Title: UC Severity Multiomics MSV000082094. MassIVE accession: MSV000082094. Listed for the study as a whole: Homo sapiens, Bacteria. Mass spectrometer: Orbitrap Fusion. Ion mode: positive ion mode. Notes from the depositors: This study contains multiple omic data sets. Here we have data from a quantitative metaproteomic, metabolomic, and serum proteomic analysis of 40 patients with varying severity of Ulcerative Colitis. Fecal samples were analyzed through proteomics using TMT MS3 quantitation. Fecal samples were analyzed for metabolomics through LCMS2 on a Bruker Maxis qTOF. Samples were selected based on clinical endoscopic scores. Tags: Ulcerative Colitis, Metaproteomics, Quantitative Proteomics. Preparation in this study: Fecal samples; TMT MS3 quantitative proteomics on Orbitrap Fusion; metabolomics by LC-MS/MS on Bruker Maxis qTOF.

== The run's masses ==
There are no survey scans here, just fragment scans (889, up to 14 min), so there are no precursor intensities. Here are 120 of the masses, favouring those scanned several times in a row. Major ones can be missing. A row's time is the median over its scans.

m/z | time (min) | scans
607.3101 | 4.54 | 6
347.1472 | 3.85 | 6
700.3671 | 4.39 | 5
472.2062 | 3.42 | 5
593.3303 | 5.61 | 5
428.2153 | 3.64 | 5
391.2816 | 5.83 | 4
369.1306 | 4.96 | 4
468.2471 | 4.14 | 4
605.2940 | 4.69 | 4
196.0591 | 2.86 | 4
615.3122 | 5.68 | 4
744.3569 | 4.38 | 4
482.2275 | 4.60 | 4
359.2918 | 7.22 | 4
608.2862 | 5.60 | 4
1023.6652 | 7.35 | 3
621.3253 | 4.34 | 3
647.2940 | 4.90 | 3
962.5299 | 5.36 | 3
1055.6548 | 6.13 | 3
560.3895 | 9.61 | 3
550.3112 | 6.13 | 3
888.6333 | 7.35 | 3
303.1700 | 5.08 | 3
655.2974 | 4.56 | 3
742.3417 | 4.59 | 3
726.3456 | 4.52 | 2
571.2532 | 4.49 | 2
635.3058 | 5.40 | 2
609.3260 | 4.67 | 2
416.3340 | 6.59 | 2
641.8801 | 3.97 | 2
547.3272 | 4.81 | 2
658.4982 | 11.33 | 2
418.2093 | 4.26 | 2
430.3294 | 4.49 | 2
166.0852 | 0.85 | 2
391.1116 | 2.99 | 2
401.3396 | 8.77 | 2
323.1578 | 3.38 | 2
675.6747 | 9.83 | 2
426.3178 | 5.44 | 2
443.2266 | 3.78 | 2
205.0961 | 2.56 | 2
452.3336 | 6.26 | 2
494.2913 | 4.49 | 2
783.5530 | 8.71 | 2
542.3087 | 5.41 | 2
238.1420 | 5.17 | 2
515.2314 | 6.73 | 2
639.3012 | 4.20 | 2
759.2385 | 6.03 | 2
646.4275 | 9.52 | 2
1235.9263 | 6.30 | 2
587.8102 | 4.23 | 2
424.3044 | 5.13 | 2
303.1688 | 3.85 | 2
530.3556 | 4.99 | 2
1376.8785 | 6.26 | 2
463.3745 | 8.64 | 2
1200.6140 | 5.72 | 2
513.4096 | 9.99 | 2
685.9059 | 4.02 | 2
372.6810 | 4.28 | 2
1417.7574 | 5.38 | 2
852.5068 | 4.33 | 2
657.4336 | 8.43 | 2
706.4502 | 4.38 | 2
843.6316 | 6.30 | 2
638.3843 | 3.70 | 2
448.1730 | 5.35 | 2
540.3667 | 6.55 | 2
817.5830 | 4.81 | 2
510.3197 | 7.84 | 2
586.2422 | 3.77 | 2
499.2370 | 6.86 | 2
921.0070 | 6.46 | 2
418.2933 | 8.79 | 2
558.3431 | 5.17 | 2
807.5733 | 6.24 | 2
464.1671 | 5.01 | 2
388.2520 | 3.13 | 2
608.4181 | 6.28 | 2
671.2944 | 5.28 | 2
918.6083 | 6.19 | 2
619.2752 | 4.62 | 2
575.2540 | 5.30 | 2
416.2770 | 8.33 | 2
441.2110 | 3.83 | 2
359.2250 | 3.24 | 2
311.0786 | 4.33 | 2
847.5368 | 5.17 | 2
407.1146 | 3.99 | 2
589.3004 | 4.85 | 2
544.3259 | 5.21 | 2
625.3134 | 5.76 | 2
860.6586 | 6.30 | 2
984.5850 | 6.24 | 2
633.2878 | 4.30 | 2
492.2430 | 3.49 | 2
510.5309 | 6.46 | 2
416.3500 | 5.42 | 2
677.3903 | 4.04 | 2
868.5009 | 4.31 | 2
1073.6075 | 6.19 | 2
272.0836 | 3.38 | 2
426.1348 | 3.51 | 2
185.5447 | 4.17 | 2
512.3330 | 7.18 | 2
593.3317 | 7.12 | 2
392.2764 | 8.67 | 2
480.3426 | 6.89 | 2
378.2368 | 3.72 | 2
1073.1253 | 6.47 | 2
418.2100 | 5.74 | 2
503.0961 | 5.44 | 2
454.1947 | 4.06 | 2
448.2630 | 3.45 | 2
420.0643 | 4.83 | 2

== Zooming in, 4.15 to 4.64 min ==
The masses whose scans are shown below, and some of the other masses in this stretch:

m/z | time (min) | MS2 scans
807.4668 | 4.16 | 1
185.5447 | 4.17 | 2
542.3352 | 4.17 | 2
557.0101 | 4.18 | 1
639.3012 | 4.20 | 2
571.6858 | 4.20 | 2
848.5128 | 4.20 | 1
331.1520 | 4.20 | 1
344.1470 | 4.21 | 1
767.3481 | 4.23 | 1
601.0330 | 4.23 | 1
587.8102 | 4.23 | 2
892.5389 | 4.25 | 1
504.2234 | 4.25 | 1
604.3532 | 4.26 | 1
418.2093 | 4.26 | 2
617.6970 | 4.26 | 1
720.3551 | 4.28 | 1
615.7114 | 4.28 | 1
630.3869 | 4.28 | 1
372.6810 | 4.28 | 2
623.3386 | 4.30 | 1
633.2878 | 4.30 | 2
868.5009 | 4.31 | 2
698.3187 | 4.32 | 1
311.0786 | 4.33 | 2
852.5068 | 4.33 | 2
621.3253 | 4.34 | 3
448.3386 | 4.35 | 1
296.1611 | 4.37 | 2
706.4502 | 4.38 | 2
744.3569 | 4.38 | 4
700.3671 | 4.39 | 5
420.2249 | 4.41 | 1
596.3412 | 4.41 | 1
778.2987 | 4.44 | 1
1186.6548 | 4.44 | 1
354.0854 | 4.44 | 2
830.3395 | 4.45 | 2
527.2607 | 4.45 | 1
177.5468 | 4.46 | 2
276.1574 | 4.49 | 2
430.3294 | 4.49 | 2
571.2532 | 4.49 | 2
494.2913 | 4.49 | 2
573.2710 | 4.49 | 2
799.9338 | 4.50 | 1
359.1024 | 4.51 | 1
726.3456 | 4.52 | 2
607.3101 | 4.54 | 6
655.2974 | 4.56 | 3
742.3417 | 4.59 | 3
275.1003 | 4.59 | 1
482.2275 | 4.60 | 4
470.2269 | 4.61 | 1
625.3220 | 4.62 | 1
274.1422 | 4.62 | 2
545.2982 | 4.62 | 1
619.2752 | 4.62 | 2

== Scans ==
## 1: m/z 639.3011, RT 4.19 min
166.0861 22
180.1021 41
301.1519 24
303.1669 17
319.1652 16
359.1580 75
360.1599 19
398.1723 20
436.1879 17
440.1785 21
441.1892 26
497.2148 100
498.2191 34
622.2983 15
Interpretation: C33H43N4O9+; most likely C33H42N4O9 as [M+H]+. No structure assigned. (p = 0.92). Class: Tetrapyrroles and derivatives.
Peaks: 166.0861 = C9H12NO2+ | 180.1021 = C10H14NO2+ | 319.1652 = C17H23N2O4+ | 436.1879 = C24H26N3O5+ | 440.1785 = C23H26N3O6+ (C10H17NO3 lost) | 497.2148 = C28H33O8+ (C5H10N4O lost)

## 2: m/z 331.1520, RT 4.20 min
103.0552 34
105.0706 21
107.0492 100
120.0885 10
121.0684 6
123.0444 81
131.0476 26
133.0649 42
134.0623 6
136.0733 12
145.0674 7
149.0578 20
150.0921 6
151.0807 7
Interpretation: C19H23O5+; most likely C19H22O5 as [M+H]+. No structure assigned. (p = 0.82).
Peaks: 103.0552 = C8H7+ | 105.0706 = C8H9+ | 107.0492 = C7H7O+ | 123.0444 = C7H7O2+ | 131.0476 = C9H7O+ | 133.0649 = C9H9O+ (C10H14O4 lost) | 149.0578 = C9H9O2+ (C10H14O3 lost)
Candidates for C19H22O5 [M+H]+, with the chance of each: O=C(CCc1ccc(O)cc1)CC(O)CCc1ccc(O)c(O)c1 0.21 | something else 0.79

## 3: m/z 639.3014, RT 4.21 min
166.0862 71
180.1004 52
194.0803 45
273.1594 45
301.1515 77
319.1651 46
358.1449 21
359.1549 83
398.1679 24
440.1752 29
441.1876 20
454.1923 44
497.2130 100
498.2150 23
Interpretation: C33H43N4O9+; most likely C33H42N4O9 as [M+H]+. No structure assigned. This scan alone may not settle the call. (p = 0.90).
Peaks: 166.0862 = C9H12NO2+ | 180.1004 = C10H14NO2+ | 194.0803 = C10H12NO3+ | 273.1594 = C16H21N2O2+ | 319.1651 = C17H23N2O4+ | 358.1449 = C23H20NO3+ | 359.1549 = C14H23N4O7+ | 398.1679 = C21H24N3O5+ | 497.2130 = C28H33O8+ (C5H10N4O lost)

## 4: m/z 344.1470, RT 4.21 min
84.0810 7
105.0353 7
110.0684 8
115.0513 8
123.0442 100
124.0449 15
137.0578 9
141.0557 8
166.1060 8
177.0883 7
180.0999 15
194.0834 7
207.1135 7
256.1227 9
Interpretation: Tentative composition C19H22NO5+. (p = 0.60).
Peaks: 84.0810 = C5H10N+ | 123.0442 = C7H7O2+ | 137.0578 = C8H9O2+ | 141.0557 = C7H9O3+ | 180.0999 = C10H14NO2+ (C9H8O3 lost)

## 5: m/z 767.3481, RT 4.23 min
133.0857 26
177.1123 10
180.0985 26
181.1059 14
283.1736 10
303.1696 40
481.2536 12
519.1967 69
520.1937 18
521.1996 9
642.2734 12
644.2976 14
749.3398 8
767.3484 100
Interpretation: Precursor loses H2O to 749.3398.

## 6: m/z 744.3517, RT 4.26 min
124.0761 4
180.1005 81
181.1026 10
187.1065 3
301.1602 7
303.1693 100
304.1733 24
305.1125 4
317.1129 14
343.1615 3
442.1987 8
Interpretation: Unknown.

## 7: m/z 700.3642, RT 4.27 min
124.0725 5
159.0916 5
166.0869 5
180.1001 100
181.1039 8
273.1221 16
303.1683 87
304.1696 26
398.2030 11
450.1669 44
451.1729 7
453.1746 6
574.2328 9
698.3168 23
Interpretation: Tentative formulas, best first: C42H49F3N3O3+ 0.84. If right, neutral C42H48F3N3O3, [M+H]+.

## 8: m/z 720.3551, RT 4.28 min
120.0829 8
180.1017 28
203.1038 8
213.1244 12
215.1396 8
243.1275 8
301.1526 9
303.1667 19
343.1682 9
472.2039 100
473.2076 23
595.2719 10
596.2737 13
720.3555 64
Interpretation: Tentative formulas, best first: C32H59NNaO13S+ 0.10.

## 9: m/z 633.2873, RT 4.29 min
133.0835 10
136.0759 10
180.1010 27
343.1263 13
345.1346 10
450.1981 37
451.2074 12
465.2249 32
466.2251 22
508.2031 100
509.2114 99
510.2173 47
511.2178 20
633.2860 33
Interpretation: Tentative composition C34H41N4O8+. (p = 0.59).
Peaks: 136.0759 = C8H10NO+ | 180.1010 = C10H14NO2+ | 508.2031 = C27H30N3O7+ (C7H11NO lost) | 509.2114 = C29H33O8+ (C5H8N4 lost) | 633.2860 = C34H41N4O8+ (precursor)

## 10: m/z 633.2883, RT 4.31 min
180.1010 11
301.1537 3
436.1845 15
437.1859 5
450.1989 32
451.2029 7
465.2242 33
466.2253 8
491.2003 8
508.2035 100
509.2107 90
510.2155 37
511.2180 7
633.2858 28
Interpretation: Tentative composition C34H41N4O8+. (p = 0.59).
Peaks: 180.1010 = C10H14NO2+ | 436.1845 = C24H26N3O5+ (C10H15NO3 lost) | 450.1989 = C25H28N3O5+ (C9H13NO3 lost) | 491.2003 = C29H31O7+ (C5H10N4O lost) | 508.2035 = C27H30N3O7+ (C7H11NO lost) | 633.2858 = C34H41N4O8+ (precursor)

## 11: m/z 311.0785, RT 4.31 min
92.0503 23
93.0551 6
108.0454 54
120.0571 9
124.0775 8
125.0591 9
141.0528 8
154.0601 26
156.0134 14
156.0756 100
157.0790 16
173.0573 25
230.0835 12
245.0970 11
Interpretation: Formula C12H14N4O4S, ion [M+H]+. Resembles Sulfadimethoxine (COc1cc(NS(=O)(=O)c2ccc(N)cc2)nc(OC)n1) but not peak for peak; possibly an isomer. Alternative with the same formula: Sulfadoxine (COc1ncnc(NS(=O)(=O)c2ccc(N)cc2)c1OC). Belongs to Benzenoids > Benzene and substituted derivatives.
Peaks: 92.0503 = C6H6N+ | 108.0454 = C6H6NO+ | 125.0591 = C7H9O2+ (C5H6N4O2S lost) | 154.0601 = C6H8N3O2+ (C6H7NO2S lost) | 156.0756 = C6H10N3O2+ (C6H5NO2S lost)

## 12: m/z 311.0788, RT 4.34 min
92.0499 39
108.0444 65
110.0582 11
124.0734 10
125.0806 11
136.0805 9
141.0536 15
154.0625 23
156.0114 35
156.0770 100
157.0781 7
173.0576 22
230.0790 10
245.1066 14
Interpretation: Level 3: C12H14N4O4S | [M+H]+ | Sulfadimethoxine or isomer | COc1cc(NS(=O)(=O)c2ccc(N)cc2)nc(OC)n1 The spectrum does not separate it from Sulfadoxine (COc1ncnc(NS(=O)(=O)c2ccc(N)cc2)c1OC). (Benzene and substituted derivatives).
Peaks: 92.0499 = C6H6N+ | 108.0444 = C6H6NO+ | 141.0536 = C7H9O3+ (C5H6N4OS lost) | 156.0114 = C6H6NO2S+ (C6H9N3O2 lost) | 156.0770 = C6H10N3O2+ (C6H5NO2S lost)

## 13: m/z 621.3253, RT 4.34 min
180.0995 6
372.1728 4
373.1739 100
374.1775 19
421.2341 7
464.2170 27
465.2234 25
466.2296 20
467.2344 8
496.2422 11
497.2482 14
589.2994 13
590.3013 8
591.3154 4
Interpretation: Tentative composition C34H45N4O7+. (p = 0.74).
Peaks: 465.2234 = C28H33O6+ (C6H12N4O lost) | 466.2296 = C26H32N3O5+ (C8H13NO2 lost) | 497.2482 = C29H37O7+ (C5H8N4 lost) | 589.2994 = C33H41N4O6+ (CH4O lost) | 591.3154 = C33H43N4O6+ (CH2O lost)

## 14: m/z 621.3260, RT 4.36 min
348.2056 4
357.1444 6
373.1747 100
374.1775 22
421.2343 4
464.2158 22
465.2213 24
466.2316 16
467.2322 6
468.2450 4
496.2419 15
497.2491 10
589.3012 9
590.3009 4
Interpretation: Tentative composition C34H45N4O7+. (p = 0.74).
Peaks: 373.1747 = C20H25N2O5+ | 464.2158 = C26H30N3O5+ (C8H15NO2 lost) | 465.2213 = C28H33O6+ (C6H12N4O lost) | 466.2316 = C26H32N3O5+ (C8H13NO2 lost) | 496.2419 = C27H34N3O6+ (C7H11NO lost) | 497.2491 = C29H37O7+ (C5H8N4 lost) | 589.3012 = C33H41N4O6+ (CH4O lost)

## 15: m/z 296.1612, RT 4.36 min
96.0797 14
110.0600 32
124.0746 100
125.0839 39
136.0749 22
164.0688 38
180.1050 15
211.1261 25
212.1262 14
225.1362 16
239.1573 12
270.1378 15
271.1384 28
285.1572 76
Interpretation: Unassigned.

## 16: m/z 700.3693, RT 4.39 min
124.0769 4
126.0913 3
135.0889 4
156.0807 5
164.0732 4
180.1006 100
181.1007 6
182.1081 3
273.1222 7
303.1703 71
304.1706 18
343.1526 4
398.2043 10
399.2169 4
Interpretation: Tentative formulas, best first: C42H49F3N3O3+ 0.84. If right, neutral C42H48F3N3O3, [M+H]+. Small ions: 156.0807 C11H10N+.

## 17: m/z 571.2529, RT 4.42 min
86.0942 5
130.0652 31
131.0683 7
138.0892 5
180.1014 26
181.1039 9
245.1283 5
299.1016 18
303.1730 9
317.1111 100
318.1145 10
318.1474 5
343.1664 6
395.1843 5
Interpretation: Tentative composition C32H35N4O6+. This scan alone may not settle the call. (p = 0.67).
Peaks: 130.0652 = C9H8N+ | 180.1014 = C10H14NO2+ | 245.1283 = C14H17N2O2+ | 299.1016 = C16H15N2O4+ | 303.1730 = C22H23O+ | 317.1111 = C16H17N2O5+ | 318.1474 = C21H20NO2+

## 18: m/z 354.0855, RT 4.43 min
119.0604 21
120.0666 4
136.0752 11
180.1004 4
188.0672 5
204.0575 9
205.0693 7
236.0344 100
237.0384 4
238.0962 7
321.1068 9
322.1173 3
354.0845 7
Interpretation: [M+H]+ of C16H14F3N3OS, probably Cc1c(OCC(F)(F)F)ccnc1CSc1nc2ccccc2[nH]1. (p = 0.79).
Peaks: 136.0752 = C8H10NO+ | 238.0962 = C14H12N3O+ (C2H3F3S lost) | 354.0845 = C16H15F3N3OS+ (precursor)
Candidates for C16H14F3N3OS [M+H]+, with the chance of each: Cc1c(OCC(F)(F)F)ccnc1CSc1nc2ccccc2[nH]1 0.79 | something else 0.21

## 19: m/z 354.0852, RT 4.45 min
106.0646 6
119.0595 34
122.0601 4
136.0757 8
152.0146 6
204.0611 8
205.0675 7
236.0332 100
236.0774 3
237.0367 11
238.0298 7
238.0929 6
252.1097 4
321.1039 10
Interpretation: [M+H]+ of C16H14F3N3OS, probably Cc1c(OCC(F)(F)F)ccnc1CSc1nc2ccccc2[nH]1. (p = 0.81). Class: Benzimidazoles.
Peaks: 119.0595 = C7H7N2+ (*c1nc2ccccc2[nH]1) | 136.0757 = C8H10NO+ | 152.0146 = C7H6NOS+ | 205.0675 = C12H13OS+ (C4H2F3N3 lost)
Candidates for C16H14F3N3OS [M+H]+, with the chance of each: Cc1c(OCC(F)(F)F)ccnc1CSc1nc2ccccc2[nH]1 0.81 | something else 0.19

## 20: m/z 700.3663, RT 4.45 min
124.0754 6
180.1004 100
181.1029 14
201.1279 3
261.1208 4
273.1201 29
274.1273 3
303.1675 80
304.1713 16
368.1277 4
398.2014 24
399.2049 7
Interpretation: Tentative formulas, best first: C35H58NO11S+ 0.11.

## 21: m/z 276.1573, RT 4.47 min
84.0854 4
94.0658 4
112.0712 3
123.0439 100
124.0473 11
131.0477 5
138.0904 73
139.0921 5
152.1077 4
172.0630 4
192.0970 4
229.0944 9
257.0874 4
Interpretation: C16H22NO3+; most likely C16H21NO3 as [M+H]+. No structure assigned. (p = 0.94).
Peaks: 123.0439 = C7H7O2+ (C9H15NO lost) | 131.0477 = C9H7O+ (C7H15NO2 lost) | 138.0904 = C8H12NO+ (C8H10O2 lost)
Candidates for C16H21NO3 [M+H]+, with the chance of each: O=C(C=CCCc1ccc(O)c(O)c1)N1CCCCC1 (in silico) 0.19 | something else 0.81

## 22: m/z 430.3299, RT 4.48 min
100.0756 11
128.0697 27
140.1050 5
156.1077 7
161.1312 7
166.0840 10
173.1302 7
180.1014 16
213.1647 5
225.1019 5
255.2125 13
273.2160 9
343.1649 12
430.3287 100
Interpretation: Tentative composition C27H44NO3+.

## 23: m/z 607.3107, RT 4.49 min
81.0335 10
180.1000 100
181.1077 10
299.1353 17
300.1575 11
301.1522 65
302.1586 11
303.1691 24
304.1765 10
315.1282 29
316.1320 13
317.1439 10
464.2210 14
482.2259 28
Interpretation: C33H43N4O7+; most likely C33H42N4O7 as [M+H]+. No structure assigned. (p = 0.82). Class: Tetrapyrroles and derivatives. This scan alone may not settle the call.
Peaks: 81.0335 = C5H5O+ | 302.1586 = C14H24NO6+ | 303.1691 = C17H23N2O3+ | 304.1765 = C14H26NO6+ | 315.1282 = C12H19N4O6+ | 317.1439 = C12H21N4O6+ | 482.2259 = C26H32N3O6+ (C7H11NO lost)

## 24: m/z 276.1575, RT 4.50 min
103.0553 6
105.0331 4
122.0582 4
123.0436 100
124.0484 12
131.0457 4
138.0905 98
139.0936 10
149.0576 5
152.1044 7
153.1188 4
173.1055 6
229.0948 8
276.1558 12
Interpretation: C16H22NO3+; most likely C16H21NO3 as [M+H]+. No structure assigned. (p = 0.96).
Peaks: 103.0553 = C8H7+ (C8H15NO3 lost) | 105.0331 = C7H5O+ (C9H17NO2 lost) | 123.0436 = C7H7O2+ (C9H15NO lost) | 138.0905 = C8H12NO+ (C8H10O2 lost) | 276.1558 = C16H22NO3+ (precursor)
Candidates for C16H21NO3 [M+H]+, with the chance of each: O=C(C=CCCc1ccc(O)c(O)c1)N1CCCCC1 (in silico) 0.19 | something else 0.81

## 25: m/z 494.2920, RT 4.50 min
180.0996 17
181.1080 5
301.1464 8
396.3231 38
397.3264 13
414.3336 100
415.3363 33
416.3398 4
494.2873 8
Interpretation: C27H44NO5S+; most likely C27H43NO5S as [M+H]+. No structure assigned. (p = 0.78).
Peaks: 181.1080 = C7H17O5+ | 301.1464 = C15H25O4S+ (C12H19NO lost) | 396.3231 = C27H42NO+ (H2O4S lost) | 414.3336 = C27H44NO2+ (SO3 lost) | 494.2873 = C27H44NO5S+ (precursor)

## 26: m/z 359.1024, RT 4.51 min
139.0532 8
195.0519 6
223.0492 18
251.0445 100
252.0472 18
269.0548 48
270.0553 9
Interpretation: Tentative formulas, best first: C18H16FN2O5+ 0.09.

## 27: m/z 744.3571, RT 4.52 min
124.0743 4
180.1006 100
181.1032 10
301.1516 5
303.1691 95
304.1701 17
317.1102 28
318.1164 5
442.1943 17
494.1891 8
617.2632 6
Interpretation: Tentative formulas, best first: C39H54NO13+ 0.14.

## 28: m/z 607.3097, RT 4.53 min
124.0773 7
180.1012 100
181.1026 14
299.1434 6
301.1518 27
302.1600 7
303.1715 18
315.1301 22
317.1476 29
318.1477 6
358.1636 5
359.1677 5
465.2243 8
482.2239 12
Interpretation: C33H43N4O7+; most likely C33H42N4O7 as [M+H]+. No structure assigned. (p = 0.71). Class: Tetrapyrroles and derivatives.
Peaks: 180.1012 = C10H14NO2+ | 299.1434 = C22H19O+ | 302.1600 = C14H24NO6+ | 318.1477 = C21H20NO2+ | 358.1636 = C20H24NO5+ | 465.2243 = C28H33O6+ (C5H10N4O lost) | 482.2239 = C26H32N3O6+ (C7H11NO lost)

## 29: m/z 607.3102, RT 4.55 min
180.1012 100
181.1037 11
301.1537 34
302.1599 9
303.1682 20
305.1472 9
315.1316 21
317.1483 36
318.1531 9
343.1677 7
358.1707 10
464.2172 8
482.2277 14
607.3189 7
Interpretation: Tentative composition C33H43N4O7+. (p = 0.76). Class: Tetrapyrroles and derivatives.
Peaks: 180.1012 = C10H14NO2+ | 301.1537 = C17H21N2O3+ | 317.1483 = C17H21N2O4+ | 343.1677 = C24H23O2+

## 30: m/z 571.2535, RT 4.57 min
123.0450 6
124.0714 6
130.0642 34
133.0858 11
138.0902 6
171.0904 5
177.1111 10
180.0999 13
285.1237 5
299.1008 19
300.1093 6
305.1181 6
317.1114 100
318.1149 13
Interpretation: Tentative composition C32H35N4O6+. This scan alone may not settle the call. (p = 0.69).
Peaks: 123.0450 = C7H7O2+ | 130.0642 = C9H8N+ | 138.0902 = C8H12NO+ | 171.0904 = C11H11N2+ | 285.1237 = C16H17N2O3+ | 299.1008 = C16H15N2O4+ | 305.1181 = C20H17O3+ | 317.1114 = C16H17N2O5+

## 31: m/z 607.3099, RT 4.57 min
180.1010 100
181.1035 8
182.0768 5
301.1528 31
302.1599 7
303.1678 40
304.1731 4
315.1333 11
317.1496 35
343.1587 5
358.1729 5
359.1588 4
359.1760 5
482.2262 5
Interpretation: C33H43N4O7+; most likely C33H42N4O7 as [M+H]+. No structure assigned. (p = 0.85). Class: Tetrapyrroles and derivatives.
Peaks: 180.1010 = C10H14NO2+ | 182.0768 = C4H12N3O5+ | 302.1599 = C14H24NO6+ | 315.1333 = C17H19N2O4+ | 317.1496 = C17H21N2O4+ | 343.1587 = C14H23N4O6+ | 359.1760 = C23H23N2O2+ | 482.2262 = C26H32N3O6+ (C7H11NO lost)

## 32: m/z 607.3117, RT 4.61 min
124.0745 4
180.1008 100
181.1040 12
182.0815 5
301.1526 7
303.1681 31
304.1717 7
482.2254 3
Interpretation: C33H43N4O7+; most likely C33H42N4O7 as [M+H]+. No structure assigned. (p = 0.89). Class: Tetrapyrroles and derivatives.
Peaks: 124.0745 = C7H10NO+ | 180.1008 = C10H14NO2+ | 182.0815 = C9H12NO3+

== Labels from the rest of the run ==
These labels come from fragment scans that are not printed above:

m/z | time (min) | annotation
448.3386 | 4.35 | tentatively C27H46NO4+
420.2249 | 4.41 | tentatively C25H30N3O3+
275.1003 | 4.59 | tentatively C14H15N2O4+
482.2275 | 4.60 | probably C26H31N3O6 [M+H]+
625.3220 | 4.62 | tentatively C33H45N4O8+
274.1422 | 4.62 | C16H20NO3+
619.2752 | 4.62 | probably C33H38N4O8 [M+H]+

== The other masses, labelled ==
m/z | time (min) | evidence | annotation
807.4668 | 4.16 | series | likely an ethoxylated polymer, one of a series with steps of C2H4O
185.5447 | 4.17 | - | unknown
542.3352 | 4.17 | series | likely an ethoxylated polymer, one of a series with steps of C2H4O
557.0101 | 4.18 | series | likely an ethoxylated polymer, one of a series with steps of C2H4O
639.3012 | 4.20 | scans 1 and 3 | probably C33H42N4O9 [M+H]+
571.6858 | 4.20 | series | likely an ethoxylated polymer, one of a series with steps of C2H4O
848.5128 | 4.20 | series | likely an ethoxylated polymer, one of a series with steps of C2H4O
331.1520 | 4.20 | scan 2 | probably C19H22O5 [M+H]+
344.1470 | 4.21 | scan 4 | tentatively C19H22NO5+
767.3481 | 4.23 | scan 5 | unknown
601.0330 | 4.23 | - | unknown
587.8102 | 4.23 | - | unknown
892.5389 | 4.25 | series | likely an ethoxylated polymer, one of a series with steps of C2H4O
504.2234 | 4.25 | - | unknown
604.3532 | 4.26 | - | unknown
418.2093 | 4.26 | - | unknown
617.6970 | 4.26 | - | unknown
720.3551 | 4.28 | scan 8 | unknown
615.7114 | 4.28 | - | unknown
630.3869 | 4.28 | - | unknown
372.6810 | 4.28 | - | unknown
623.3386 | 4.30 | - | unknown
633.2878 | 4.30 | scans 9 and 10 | tentatively C34H41N4O8+
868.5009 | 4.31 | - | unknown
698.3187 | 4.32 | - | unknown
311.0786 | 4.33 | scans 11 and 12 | tentatively Sulfadimethoxine or an isomer, C12H14N4O4S [M+H]+, often an added standard
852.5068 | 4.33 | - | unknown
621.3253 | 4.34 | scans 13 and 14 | tentatively C34H45N4O7+
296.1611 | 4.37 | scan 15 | unknown
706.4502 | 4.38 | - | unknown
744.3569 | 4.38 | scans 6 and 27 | unknown
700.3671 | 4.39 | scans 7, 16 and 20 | unknown
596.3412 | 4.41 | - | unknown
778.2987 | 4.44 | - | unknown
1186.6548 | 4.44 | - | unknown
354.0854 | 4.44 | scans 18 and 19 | likely Cc1c(OCC(F)(F)F)ccnc1CSc1nc2ccccc2[nH]1, C16H14F3N3OS [M+H]+
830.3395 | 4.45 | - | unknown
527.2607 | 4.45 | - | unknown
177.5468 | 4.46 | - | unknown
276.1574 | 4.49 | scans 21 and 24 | probably C16H21NO3 [M+H]+
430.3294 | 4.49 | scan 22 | tentatively C27H44NO3+
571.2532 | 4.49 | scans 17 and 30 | tentatively C32H35N4O6+
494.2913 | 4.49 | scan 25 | probably C27H43NO5S [M+H]+
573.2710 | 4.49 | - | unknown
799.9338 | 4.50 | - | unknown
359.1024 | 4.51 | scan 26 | unknown
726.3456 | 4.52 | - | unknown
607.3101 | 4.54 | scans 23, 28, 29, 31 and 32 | probably C33H42N4O7 [M+H]+
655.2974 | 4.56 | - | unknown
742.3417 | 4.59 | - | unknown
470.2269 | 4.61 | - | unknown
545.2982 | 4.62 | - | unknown